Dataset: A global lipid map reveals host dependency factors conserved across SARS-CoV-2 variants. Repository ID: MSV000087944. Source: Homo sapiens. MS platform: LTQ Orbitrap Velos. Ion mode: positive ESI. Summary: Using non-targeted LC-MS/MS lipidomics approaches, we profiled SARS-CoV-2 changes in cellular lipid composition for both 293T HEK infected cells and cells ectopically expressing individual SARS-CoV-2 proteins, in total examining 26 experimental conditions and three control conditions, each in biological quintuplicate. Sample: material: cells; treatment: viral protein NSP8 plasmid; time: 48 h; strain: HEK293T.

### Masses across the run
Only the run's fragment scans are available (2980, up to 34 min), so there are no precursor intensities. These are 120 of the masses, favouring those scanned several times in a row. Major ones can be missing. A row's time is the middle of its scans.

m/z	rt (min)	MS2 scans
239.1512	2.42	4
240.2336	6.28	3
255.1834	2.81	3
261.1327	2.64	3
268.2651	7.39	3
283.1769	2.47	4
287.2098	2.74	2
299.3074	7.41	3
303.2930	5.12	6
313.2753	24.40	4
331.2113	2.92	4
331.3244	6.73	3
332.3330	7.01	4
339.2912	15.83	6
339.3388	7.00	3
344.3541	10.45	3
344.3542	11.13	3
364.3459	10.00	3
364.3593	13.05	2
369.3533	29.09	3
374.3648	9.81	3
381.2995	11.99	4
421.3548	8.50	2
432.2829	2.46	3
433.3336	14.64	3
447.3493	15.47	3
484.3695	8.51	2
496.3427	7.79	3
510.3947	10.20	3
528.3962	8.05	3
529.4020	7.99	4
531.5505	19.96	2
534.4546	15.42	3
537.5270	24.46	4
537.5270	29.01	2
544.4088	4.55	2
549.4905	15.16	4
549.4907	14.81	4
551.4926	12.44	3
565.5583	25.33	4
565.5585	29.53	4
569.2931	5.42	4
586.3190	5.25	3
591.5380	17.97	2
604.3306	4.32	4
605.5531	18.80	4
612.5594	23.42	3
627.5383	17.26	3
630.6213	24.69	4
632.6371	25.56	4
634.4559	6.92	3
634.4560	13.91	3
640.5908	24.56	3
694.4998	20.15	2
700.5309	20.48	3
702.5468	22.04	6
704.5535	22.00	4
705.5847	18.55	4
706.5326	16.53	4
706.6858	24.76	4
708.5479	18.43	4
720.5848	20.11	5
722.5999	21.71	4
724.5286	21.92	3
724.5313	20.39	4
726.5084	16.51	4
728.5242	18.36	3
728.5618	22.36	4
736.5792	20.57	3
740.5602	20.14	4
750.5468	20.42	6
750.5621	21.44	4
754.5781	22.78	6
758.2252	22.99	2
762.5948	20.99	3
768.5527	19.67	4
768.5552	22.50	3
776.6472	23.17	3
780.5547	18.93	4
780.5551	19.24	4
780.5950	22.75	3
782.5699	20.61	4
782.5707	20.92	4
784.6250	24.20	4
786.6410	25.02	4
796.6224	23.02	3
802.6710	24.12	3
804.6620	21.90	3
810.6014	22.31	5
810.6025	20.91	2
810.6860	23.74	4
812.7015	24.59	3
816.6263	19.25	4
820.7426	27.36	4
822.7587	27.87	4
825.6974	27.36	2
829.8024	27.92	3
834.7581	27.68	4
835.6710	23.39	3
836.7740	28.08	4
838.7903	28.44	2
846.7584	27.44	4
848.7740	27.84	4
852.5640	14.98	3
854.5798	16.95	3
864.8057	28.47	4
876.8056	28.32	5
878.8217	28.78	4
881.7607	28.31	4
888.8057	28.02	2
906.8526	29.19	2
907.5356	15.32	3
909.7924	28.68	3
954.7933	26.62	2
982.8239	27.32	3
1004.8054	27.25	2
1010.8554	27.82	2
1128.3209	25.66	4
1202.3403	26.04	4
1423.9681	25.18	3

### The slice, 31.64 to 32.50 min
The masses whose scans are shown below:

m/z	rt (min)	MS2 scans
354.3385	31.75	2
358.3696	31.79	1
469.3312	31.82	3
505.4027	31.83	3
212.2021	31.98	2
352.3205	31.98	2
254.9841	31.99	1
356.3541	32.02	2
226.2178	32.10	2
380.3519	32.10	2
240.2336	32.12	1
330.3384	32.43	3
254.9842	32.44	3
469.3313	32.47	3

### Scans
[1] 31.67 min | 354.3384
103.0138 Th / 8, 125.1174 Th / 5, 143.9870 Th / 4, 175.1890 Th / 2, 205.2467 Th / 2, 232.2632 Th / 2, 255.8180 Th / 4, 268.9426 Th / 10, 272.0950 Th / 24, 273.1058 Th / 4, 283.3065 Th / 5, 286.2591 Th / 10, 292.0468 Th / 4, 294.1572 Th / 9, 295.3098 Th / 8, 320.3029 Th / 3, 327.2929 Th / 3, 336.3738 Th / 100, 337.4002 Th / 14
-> Ion formula probably C22H44NO2+. Some main peaks are unassigned, so the spectrum may be mixed.

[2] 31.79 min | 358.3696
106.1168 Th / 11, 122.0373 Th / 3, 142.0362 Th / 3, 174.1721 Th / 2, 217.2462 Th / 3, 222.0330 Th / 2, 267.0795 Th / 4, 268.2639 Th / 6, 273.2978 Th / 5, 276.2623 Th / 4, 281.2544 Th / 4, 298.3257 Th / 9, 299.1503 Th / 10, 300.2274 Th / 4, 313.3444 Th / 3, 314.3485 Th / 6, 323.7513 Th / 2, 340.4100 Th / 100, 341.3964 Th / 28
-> Ion formula probably C22H48NO2+.

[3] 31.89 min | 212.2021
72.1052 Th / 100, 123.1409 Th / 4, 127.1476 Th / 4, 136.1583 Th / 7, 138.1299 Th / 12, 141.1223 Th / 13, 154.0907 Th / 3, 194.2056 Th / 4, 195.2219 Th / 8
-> Ion formula probably C13H26NO+. This scan alone may not settle the call. Some main peaks are unassigned, so the spectrum may be mixed.

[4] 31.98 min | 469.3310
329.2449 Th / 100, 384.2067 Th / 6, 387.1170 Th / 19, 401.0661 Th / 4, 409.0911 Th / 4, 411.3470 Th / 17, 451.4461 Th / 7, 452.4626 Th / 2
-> Ion formula probably C28H46NaO4+. This scan alone may not settle the call.

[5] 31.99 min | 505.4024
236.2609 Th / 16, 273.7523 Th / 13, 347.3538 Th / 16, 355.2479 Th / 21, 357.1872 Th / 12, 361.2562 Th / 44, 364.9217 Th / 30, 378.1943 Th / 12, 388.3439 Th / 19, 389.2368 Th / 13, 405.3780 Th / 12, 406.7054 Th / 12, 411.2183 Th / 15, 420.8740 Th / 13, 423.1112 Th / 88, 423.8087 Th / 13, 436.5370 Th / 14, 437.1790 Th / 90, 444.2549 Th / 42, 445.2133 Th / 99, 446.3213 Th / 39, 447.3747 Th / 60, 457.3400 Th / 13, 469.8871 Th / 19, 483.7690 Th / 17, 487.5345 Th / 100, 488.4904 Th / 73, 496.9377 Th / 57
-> Ion formula probably C30H53N2O4+. This scan alone may not settle the call. Some main peaks are unassigned, so the spectrum may be mixed.

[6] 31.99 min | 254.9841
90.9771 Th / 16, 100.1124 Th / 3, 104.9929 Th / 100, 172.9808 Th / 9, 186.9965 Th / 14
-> Probably not a sample metabolite as such: salt cluster ion, C5H7O6Na4+.

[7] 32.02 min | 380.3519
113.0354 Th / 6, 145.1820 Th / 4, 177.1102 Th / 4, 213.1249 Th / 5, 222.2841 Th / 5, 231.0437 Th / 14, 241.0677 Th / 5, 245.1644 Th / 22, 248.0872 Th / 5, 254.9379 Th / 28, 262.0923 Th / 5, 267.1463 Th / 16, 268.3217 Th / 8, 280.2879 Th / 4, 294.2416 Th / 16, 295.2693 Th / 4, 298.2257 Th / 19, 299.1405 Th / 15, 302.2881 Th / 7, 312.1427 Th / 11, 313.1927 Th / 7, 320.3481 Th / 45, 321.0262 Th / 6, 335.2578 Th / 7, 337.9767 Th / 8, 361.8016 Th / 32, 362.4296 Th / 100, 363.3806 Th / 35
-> Ion formula probably C22H47NNaO2+. This ion alone may not settle the call.

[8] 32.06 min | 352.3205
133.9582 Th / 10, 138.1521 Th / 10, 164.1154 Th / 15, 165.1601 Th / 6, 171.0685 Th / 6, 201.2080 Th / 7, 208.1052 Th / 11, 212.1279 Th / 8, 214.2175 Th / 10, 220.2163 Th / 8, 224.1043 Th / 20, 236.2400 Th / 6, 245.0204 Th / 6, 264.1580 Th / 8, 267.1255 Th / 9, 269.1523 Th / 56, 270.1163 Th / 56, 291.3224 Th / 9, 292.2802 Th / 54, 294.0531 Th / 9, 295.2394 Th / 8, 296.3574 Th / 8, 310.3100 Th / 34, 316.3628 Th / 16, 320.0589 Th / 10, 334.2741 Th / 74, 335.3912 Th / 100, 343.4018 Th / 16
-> Ion formula probably C20H43NNaO2+. This ion alone may not settle the call. Some main peaks are unassigned, so the spectrum may be mixed.

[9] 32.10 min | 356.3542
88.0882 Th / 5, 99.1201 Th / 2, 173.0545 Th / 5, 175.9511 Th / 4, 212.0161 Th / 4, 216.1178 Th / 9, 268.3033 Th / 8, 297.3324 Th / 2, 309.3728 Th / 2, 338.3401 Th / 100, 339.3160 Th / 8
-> Ion formula probably C22H46NO2+.

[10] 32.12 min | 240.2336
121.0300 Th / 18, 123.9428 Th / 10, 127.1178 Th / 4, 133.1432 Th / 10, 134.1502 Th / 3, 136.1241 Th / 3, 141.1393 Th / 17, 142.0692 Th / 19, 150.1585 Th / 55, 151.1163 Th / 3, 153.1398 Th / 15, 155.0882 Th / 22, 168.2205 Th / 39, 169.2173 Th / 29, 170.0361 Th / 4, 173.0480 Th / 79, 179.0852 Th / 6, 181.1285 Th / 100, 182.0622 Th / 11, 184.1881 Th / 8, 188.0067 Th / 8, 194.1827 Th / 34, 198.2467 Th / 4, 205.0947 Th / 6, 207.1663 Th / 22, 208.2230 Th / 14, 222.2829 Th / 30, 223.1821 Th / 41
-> Ion formula probably C15H30NO+. This scan alone may not settle the call. Some main peaks are unassigned, so the spectrum may be mixed.

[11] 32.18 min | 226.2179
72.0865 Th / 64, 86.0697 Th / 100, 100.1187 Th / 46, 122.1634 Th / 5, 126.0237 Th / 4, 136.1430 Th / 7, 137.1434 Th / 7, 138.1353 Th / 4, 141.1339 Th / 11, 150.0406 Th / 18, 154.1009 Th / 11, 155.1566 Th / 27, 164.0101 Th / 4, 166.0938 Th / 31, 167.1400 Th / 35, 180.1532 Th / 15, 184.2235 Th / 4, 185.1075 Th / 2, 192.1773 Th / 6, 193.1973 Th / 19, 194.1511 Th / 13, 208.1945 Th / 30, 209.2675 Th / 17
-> Ion formula probably C14H28NO+. This scan alone may not settle the call. Some main peaks are unassigned, so the spectrum may be mixed.

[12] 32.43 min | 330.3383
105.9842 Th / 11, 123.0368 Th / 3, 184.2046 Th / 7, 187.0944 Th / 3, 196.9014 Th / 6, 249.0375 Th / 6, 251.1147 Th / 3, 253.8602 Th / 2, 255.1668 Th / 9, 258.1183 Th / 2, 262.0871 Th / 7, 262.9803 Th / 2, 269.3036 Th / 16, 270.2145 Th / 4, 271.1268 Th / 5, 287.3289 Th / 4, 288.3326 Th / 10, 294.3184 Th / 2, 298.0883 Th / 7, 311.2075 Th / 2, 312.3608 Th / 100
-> Ion formula probably C20H44NO2+. Some main peaks are unassigned, so the spectrum may be mixed.

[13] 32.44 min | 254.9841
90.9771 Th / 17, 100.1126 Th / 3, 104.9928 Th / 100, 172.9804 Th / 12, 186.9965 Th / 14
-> Probably not a sample metabolite as such: salt cluster ion, C5H7O6Na4+.

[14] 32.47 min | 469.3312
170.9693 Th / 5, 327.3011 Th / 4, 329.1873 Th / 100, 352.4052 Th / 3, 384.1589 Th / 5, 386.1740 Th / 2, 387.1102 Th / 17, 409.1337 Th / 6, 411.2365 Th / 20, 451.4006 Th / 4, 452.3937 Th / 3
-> Ion formula probably C28H46NaO4+. This scan alone may not settle the call. Some main peaks are unassigned, so the spectrum may be mixed.

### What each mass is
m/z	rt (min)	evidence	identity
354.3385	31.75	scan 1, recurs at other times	tentatively C22H44NO2+ (the spectrum may be mixed) (perhaps background, or a peak's tail)
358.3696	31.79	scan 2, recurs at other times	tentatively C22H48NO2+ (perhaps background, or a peak's tail)
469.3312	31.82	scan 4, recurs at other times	tentatively C28H46NaO4+ (perhaps background, or a peak's tail)
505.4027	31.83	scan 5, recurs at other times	tentatively C30H53N2O4+ (the spectrum may be mixed) (perhaps background, or a peak's tail)
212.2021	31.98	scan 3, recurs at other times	tentatively C13H26NO+ (the spectrum may be mixed) (perhaps background, or a peak's tail)
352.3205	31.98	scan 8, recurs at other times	tentatively C20H43NNaO2+ (the spectrum may be mixed) (perhaps background, or a peak's tail)
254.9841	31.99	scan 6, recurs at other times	probably a salt cluster ion (perhaps background, or a peak's tail)
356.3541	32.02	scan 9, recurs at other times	tentatively C22H46NO2+ (perhaps background, or a peak's tail)
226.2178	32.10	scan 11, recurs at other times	tentatively C14H28NO+ (the spectrum may be mixed) (perhaps background, or a peak's tail)
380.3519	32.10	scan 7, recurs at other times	tentatively C22H47NNaO2+ (perhaps background, or a peak's tail)
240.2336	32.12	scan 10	tentatively C15H30NO+ (the spectrum may be mixed)
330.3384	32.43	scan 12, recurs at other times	tentatively C20H44NO2+ (the spectrum may be mixed) (perhaps background, or a peak's tail)
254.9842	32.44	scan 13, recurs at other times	probably a salt cluster ion (perhaps background, or a peak's tail)
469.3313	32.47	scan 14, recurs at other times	tentatively C28H46NaO4+ (the spectrum may be mixed) (perhaps background, or a peak's tail)